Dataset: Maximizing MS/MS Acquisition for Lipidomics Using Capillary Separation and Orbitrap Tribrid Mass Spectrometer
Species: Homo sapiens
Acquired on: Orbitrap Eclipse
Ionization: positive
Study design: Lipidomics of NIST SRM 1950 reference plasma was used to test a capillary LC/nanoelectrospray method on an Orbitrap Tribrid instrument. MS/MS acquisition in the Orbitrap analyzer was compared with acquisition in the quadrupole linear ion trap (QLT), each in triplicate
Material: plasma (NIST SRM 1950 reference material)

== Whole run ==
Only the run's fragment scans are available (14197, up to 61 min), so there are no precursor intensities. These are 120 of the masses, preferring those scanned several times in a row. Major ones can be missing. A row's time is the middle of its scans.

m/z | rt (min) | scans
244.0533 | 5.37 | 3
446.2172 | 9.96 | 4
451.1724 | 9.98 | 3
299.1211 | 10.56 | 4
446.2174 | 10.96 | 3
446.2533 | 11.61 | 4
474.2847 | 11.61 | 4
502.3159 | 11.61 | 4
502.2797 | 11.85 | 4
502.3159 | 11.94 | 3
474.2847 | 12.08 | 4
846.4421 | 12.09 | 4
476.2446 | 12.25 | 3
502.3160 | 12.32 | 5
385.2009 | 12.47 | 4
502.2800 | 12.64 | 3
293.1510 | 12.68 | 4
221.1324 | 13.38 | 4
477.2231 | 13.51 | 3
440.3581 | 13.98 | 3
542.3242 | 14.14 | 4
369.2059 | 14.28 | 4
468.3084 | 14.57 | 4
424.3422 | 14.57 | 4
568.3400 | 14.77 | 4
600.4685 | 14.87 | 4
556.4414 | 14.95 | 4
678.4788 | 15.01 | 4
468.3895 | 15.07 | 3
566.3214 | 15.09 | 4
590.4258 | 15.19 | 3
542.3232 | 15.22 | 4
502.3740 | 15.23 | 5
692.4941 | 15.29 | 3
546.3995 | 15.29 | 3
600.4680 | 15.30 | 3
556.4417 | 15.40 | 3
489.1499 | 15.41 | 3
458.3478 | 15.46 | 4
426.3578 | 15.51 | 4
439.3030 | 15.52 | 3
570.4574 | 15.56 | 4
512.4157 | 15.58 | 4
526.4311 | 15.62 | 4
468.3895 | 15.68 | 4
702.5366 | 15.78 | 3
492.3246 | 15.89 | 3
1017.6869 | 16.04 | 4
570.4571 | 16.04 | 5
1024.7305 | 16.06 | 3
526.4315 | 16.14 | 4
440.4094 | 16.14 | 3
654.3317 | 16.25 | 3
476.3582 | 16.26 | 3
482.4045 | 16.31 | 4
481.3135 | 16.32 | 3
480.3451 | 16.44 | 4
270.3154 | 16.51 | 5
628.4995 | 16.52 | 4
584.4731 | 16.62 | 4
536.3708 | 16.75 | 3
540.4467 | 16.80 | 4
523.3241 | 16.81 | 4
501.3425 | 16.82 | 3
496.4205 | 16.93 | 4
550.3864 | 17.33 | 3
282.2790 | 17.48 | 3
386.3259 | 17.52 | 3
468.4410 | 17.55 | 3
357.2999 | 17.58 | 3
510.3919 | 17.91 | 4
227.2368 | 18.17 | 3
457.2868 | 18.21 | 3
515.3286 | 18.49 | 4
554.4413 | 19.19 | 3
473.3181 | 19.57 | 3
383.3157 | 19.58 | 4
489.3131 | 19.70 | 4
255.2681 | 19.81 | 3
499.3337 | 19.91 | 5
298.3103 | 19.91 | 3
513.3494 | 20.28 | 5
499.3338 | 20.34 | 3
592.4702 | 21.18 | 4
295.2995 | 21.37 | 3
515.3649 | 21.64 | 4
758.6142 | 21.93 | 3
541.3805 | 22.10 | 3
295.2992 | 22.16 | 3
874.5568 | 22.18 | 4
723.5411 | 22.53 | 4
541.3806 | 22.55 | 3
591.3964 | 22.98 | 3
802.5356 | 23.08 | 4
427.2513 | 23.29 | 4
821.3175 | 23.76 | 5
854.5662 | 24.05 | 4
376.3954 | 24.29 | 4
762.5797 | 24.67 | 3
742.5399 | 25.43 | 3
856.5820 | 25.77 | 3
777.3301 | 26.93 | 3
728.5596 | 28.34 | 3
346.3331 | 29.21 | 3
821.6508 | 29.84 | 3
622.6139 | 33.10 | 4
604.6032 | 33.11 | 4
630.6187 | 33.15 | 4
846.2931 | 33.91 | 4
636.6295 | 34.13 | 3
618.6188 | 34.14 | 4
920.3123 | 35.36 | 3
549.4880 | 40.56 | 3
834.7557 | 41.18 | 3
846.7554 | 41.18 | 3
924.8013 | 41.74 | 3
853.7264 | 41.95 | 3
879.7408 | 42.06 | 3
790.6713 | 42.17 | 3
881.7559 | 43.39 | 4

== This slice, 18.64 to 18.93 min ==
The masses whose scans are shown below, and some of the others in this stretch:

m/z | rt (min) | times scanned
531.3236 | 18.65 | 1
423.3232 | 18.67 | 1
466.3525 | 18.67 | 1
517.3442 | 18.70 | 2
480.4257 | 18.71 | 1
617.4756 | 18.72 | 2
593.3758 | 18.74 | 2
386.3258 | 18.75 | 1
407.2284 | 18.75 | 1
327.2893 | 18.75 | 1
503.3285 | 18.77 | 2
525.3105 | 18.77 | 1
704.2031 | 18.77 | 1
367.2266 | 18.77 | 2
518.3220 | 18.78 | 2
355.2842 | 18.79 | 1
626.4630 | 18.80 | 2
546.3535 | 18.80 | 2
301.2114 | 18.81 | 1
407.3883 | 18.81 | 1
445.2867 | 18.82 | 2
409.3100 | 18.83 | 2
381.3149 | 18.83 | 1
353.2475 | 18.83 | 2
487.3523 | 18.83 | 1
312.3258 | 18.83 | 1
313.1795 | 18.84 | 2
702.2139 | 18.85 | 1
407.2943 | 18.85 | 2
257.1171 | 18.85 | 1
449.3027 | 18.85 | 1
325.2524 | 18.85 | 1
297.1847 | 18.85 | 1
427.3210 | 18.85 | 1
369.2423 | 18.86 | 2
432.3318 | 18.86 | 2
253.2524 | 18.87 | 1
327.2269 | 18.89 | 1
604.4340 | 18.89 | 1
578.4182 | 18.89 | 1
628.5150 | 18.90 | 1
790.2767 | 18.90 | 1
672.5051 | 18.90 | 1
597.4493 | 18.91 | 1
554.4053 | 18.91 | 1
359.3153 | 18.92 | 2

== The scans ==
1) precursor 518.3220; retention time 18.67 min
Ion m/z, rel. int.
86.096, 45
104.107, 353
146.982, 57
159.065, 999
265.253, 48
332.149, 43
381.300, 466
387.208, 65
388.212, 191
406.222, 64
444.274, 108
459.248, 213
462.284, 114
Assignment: Likely the lipid LPC 16:0 (C24H50NO7P, [M+Na]+). (p = 0.74).
Peak assignments:
m/z 459.248 C21H41NaO7P+ loss of C3H9N
m/z 381.300 C23H41O4+
m/z 159.065 C7H11O4+
m/z 146.982 C2H5NaO4P+
m/z 104.107 C5H14NO+
m/z 86.096 C5H12N+

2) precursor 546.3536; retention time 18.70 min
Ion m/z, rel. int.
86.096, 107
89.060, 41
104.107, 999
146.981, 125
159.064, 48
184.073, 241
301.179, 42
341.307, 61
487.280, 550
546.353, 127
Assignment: Ion C26H54NNaO7P+, likely [M+Na]+ of C26H54NO7P; structure open. (p = 0.94).
Peak assignments:
m/z 546.353 precursor
m/z 487.280 C23H45NaO7P+ loss of C3H9N
m/z 159.064 C7H11O4+
m/z 146.981 C2H5NaO4P+
m/z 104.107 C5H14NO+
m/z 86.096 C5H12N+

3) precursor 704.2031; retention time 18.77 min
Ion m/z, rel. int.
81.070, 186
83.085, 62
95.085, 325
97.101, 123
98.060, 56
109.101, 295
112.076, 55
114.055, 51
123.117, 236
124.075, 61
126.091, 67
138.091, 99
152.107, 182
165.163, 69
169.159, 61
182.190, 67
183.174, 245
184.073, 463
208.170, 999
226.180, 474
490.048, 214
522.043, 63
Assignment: Fragments with one fitting formula: 165.163 C12H21+, 152.107 C9H14NO+, 138.091 C8H12NO+, 126.091 C7H12NO+, 124.075 C7H10NO+, 123.117 C9H15+, 114.055 C5H8NO2+, 109.101 C8H13+, 98.060 C5H8NO+, 97.101 C7H13+, 95.085 C7H11+, 83.085 C6H11+, 81.070 C6H9+. Formula: undetermined. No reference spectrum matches.

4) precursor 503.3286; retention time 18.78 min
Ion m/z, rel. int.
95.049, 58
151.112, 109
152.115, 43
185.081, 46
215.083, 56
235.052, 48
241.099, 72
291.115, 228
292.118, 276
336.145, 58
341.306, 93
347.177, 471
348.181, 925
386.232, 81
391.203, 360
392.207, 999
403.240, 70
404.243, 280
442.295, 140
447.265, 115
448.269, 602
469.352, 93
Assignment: Composition C30H48O4P+; not identified further. This scan alone may not settle the call. Much of the strong signal is not assigned to this ion.

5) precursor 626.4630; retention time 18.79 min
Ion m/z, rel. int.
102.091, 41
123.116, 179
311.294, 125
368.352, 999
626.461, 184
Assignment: Candidate ion formulas, none certain: C35H64NO8+, score 0.88. Assuming C35H64NO8+: fragments: 368.352 C23H46NO2+, 311.294 C20H39O2+, 123.116 C9H15+, 102.091 C5H12NO+. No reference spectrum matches.

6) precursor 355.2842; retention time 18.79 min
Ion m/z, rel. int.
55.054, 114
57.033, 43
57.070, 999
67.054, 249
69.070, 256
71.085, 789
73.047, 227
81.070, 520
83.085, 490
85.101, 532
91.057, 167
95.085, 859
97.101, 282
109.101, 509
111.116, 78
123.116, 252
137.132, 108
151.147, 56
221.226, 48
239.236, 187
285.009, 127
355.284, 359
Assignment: Composition C21H39O4+; not identified further. (p = 1.00).
Peak assignments:
m/z 355.284 precursor
m/z 239.236 C16H31O+
m/z 221.226 C16H29+
m/z 151.147 C11H19+
m/z 137.132 C10H17+
m/z 123.116 C9H15+
m/z 111.116 C8H15+
m/z 109.101 C8H13+
m/z 97.101 C7H13+
m/z 95.085 C7H11+
m/z 85.101 C6H13+
m/z 83.085 C6H11+
m/z 81.070 C6H9+
m/z 71.085 C5H11+
m/z 69.070 C5H9+
m/z 67.054 C5H7+
m/z 57.070 C4H9+
m/z 57.033 C3H5O+
m/z 55.054 C4H7+

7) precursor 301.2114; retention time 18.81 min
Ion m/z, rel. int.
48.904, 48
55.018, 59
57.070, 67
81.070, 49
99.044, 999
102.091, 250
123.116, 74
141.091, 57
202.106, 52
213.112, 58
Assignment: Fragments with one fitting formula: 141.091 C8H13O2+, 123.116 C9H15+, 102.091 C5H12NO+, 99.044 C5H7O2+, 57.070 C4H9+, 55.018 C3H3O+. Candidate ion formulas, none certain: C15H29N2O4+, score 0.44. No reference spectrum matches.

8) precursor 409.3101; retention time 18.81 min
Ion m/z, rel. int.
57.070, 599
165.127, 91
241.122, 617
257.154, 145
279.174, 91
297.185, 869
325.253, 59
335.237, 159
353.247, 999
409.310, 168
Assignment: Ion C28H41O2+, likely [M+H]+ of C28H40O2; structure open. (p = 0.88).
Ranked candidates for C28H40O2 [M+H]+:
34% CC(C)(C)C1=CC(=C2C=C(C(C)(C)C)C(=O)C(C(C)(C)C)=C2)C=C(C(C)(C)C)C1=O
10% CC(C)(C)C1=CC(=C2C=C(C(C)(C)C)C=C(C(C)(C)C)C2=O)C(=O)C(C(C)(C)C)=C1
6% CCC(C)C1=CC(=C2C=C(C(C)CC)C(=O)C(C(C)CC)=C2)C=C(C(C)CC)C1=O
3% CC(C)(C)C1=CC(=O)C=C(C(C)(C)C)C1=C1C(C(C)(C)C)=CC(=O)C=C1C(C)(C)C
47% something else
Peak assignments:
m/z 409.310 precursor
m/z 353.247 C24H33O2+ loss of C4H8
m/z 335.237 C24H31O+ loss of C4H10O
m/z 325.253 C23H33O+ loss of C5H8O
m/z 297.185 C20H25O2+
m/z 279.174 C20H23O+
m/z 257.154 C17H21O2+
m/z 241.122 C16H17O2+
m/z 165.127 C11H17O+
m/z 57.070 C4H9+

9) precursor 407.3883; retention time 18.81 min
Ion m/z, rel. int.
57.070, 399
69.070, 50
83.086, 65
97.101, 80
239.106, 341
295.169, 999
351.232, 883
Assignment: Fragments with one fitting formula: 97.101 C7H13+, 83.086 C6H11+, 69.070 C5H9+, 57.070 C4H9+. Formula: undetermined. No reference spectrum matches.

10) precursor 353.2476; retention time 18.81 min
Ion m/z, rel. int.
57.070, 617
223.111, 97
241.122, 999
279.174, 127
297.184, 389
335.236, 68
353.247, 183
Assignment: Composition C24H33O2+; not identified further. Possibly formed in the source. (p = 1.00).
Peak assignments:
m/z 353.247 precursor
m/z 335.236 C24H31O+ loss of H2O
m/z 297.184 C20H25O2+ loss of C4H8
m/z 279.174 C20H23O+ loss of C4H10O
m/z 241.122 C16H17O2+
m/z 223.111 C16H15O+
m/z 57.070 C4H9+

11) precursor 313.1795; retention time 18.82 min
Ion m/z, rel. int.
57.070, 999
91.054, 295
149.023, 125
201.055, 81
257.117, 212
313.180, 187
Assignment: Tentative composition C20H25O3+. (p = 0.60).
Peak assignments:
m/z 313.180 precursor
m/z 257.117 C16H17O3+ loss of C4H8
m/z 201.055 C12H9O3+
m/z 149.023 C8H5O3+
m/z 91.054 C7H7+
m/z 57.070 C4H9+

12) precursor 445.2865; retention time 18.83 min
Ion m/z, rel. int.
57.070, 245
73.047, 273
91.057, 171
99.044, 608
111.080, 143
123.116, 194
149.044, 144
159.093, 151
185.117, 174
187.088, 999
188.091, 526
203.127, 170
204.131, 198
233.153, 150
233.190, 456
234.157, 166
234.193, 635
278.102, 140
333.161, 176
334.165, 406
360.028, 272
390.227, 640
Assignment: Fragments with one fitting formula: 149.044 C5H9O5+, 123.116 C9H15+, 111.080 C7H11O+, 99.044 C5H7O2+, 57.070 C4H9+. Formula: undetermined. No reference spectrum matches.

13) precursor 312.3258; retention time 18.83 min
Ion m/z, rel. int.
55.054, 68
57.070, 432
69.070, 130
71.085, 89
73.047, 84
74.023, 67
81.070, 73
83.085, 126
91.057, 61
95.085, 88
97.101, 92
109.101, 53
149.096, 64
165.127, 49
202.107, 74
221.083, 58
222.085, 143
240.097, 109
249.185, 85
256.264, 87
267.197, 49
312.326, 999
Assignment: Tentative composition C20H42NO+. (p = 0.53).
Peak assignments:
m/z 312.326 precursor
m/z 109.101 C8H13+
m/z 97.101 C7H13+
m/z 95.085 C7H11+
m/z 83.085 C6H11+
m/z 81.070 C6H9+
m/z 71.085 C5H11+
m/z 69.070 C5H9+
m/z 57.070 C4H9+
m/z 55.054 C4H7+

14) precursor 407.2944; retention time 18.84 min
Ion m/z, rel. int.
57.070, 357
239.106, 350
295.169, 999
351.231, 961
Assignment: Tentative composition C28H39O2+. (p = 0.71).
Peak assignments:
m/z 351.231 C24H31O2+ loss of C4H8
m/z 295.169 C20H23O2+
m/z 239.106 C16H15O2+
m/z 57.070 C4H9+

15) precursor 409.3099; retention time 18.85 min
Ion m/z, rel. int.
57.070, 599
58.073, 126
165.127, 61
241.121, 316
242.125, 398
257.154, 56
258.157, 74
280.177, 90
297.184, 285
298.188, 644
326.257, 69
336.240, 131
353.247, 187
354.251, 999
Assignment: Composition C28H41O2+; not identified further. This scan alone may not settle the call. Much of the strong signal is not assigned to this ion.

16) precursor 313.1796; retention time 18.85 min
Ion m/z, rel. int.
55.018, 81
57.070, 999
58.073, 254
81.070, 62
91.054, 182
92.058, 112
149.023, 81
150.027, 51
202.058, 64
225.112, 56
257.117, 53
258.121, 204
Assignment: Tentative composition C20H25O3+. (p = 0.60).
Ranked candidates for C20H24O3 [M+H]+:
28% CC(C)(C)c1cc(C=C2C(=O)C=CC2=O)cc(C(C)(C)C)c1O
9% CC(C)(C)c1cc(C2=CC(=O)C=CC2=O)cc(C(C)(C)C)c1O
63% something else
Peak assignments:
m/z 257.117 C16H17O3+ loss of C4H8
m/z 149.023 C8H5O3+
m/z 91.054 C7H7+
m/z 81.070 C6H9+
m/z 57.070 C4H9+
m/z 55.018 C3H3O+

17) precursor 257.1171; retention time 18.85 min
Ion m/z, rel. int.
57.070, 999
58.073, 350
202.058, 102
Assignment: Tentative composition C16H17O3+. (p = 0.65).
Peak assignments:
m/z 57.070 C4H9+

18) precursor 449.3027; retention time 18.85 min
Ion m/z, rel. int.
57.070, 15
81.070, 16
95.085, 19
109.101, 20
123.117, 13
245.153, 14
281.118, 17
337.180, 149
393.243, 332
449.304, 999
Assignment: Fragments with one fitting formula: 109.101 C8H13+, 95.085 C7H11+. Formula: undetermined. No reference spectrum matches.

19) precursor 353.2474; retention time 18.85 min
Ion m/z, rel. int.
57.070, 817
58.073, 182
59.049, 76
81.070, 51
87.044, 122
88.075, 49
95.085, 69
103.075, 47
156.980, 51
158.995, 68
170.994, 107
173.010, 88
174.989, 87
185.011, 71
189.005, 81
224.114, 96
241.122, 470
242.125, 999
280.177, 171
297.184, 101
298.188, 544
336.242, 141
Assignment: Composition C24H33O2+; not identified further. This scan alone may not settle the call. Much of the strong signal is not assigned to this ion.

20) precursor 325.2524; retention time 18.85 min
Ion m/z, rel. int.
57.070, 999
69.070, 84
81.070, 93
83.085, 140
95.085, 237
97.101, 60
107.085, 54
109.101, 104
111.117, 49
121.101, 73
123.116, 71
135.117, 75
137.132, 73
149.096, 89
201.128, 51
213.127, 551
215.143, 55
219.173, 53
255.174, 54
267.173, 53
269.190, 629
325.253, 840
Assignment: Composition C23H33O+; not identified further. (p = 0.99).
Peak assignments:
m/z 325.253 precursor
m/z 269.190 C19H25O+ loss of C4H8
m/z 267.173 C19H23O+ loss of C4H10
m/z 255.174 C18H23O+ loss of C5H10
m/z 219.173 C15H23O+
m/z 215.143 C15H19O+
m/z 213.127 C15H17O+
m/z 201.128 C14H17O+
m/z 149.096 C10H13O+
m/z 137.132 C10H17+
m/z 135.117 C10H15+
m/z 123.116 C9H15+
m/z 121.101 C9H13+
m/z 111.117 C8H15+
m/z 109.101 C8H13+
m/z 107.085 C8H11+
m/z 97.101 C7H13+
m/z 95.085 C7H11+
m/z 83.085 C6H11+
m/z 81.070 C6H9+
m/z 69.070 C5H9+
m/z 57.070 C4H9+

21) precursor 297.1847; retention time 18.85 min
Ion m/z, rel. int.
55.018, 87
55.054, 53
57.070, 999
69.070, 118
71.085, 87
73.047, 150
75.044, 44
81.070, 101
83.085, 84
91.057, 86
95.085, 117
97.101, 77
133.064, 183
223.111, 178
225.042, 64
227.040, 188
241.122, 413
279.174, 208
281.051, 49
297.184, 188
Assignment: Composition C20H25O2+; not identified further. This scan alone may not settle the call. (p = 0.96).
Peak assignments:
m/z 297.184 precursor
m/z 279.174 C20H23O+ loss of H2O
m/z 241.122 C16H17O2+ loss of C4H8
m/z 223.111 C16H15O+ loss of C4H10O
m/z 133.064 C9H9O+
m/z 97.101 C7H13+
m/z 95.085 C7H11+
m/z 83.085 C6H11+
m/z 81.070 C6H9+
m/z 75.044 C3H7O2+
m/z 71.085 C5H11+
m/z 69.070 C5H9+
m/z 57.070 C4H9+
m/z 55.054 C4H7+
m/z 55.018 C3H3O+

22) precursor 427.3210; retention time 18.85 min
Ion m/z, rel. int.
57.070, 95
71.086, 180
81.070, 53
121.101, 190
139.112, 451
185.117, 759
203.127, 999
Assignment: Composition C28H43O3+; not identified further. Another ion of the same compound would help confirm this. (p = 0.92).
Peak assignments:
m/z 185.117 C10H17O3+
m/z 139.112 C9H15O+
m/z 121.101 C9H13+
m/z 81.070 C6H9+
m/z 71.086 C5H11+
m/z 57.070 C4H9+

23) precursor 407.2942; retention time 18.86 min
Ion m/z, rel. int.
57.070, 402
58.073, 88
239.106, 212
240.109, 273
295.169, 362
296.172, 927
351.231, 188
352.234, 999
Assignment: Tentative composition C28H39O2+. This scan alone may not settle the call. Much of the strong signal is not assigned to this ion.

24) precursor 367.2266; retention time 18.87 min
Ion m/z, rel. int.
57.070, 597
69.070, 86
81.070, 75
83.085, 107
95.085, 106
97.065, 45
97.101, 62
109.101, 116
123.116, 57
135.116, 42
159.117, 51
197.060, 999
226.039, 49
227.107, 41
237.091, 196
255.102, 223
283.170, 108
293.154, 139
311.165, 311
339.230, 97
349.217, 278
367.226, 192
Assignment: Ion C24H31O3+, likely [M+H]+ of C24H30O3; structure open. (p = 0.73).
Peak assignments:
m/z 367.226 precursor
m/z 339.230 C23H31O2+ loss of CO
m/z 293.154 C20H21O2+ loss of C4H10O
m/z 283.170 C19H23O2+ loss of C5H8O
m/z 255.102 C16H15O3+
m/z 237.091 C16H13O2+
m/z 227.107 C15H15O2+
m/z 197.060 C13H9O2+
m/z 159.117 C12H15+
m/z 135.116 C10H15+
m/z 123.116 C9H15+
m/z 109.101 C8H13+
m/z 97.101 C7H13+
m/z 97.065 C6H9O+
m/z 95.085 C7H11+
m/z 83.085 C6H11+
m/z 81.070 C6H9+
m/z 69.070 C5H9+
m/z 57.070 C4H9+

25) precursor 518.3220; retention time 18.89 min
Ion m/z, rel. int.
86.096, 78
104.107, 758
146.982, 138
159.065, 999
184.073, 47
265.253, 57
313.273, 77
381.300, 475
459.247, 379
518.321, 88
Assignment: Likely the lipid LPC 16:0 (C24H50NO7P, [M+Na]+). (p = 0.75).
Peak assignments:
m/z 518.321 precursor
m/z 459.247 C21H41NaO7P+ loss of C3H9N
m/z 381.300 C23H41O4+
m/z 313.273 C19H37O3+
m/z 265.253 C18H33O+
m/z 159.065 C7H11O4+
m/z 146.982 C2H5NaO4P+
m/z 104.107 C5H14NO+
m/z 86.096 C5H12N+

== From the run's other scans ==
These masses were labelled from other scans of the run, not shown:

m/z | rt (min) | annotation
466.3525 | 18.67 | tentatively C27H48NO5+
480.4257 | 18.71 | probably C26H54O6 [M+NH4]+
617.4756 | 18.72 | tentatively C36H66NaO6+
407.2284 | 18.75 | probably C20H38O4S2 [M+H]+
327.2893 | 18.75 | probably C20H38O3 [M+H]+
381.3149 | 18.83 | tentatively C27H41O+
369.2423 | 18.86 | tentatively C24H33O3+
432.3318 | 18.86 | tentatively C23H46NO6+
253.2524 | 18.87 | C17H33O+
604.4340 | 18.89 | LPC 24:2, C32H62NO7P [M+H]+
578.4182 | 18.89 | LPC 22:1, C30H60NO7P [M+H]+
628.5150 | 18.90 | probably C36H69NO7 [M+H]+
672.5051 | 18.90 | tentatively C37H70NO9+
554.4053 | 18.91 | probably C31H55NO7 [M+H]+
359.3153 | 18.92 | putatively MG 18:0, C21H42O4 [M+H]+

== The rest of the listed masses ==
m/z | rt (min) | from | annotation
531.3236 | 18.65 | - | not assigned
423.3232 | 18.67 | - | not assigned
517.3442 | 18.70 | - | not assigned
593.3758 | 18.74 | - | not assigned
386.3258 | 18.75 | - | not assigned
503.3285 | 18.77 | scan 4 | probably C30H48O4P+ (the spectrum may be mixed)
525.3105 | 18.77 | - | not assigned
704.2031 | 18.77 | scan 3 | not assigned
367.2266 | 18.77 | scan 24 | probably C24H30O3 [M+H]+
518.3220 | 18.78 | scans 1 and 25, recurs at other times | likely LPC 16:0, C24H50NO7P [M+Na]+ (perhaps background, or a peak's tail)
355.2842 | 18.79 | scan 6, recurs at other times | C21H39O4+ (perhaps background, or a peak's tail)
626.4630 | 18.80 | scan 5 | not assigned
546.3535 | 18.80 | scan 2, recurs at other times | probably C26H54NO7P [M+Na]+ (perhaps background, or a peak's tail)
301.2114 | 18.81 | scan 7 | not assigned
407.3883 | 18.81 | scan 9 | not assigned
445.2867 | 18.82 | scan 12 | not assigned
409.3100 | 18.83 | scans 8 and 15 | probably C28H40O2 [M+H]+
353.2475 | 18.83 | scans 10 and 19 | C24H33O2+
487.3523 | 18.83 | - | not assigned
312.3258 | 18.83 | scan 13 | tentatively C20H42NO+
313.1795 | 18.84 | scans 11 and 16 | tentatively C20H25O3+
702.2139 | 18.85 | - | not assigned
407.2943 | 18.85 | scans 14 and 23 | tentatively C28H39O2+
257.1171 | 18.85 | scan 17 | tentatively C16H17O3+
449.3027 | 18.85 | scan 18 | not assigned
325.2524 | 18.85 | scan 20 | C23H33O+
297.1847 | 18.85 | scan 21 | probably C20H25O2+
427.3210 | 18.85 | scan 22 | probably C28H43O3+
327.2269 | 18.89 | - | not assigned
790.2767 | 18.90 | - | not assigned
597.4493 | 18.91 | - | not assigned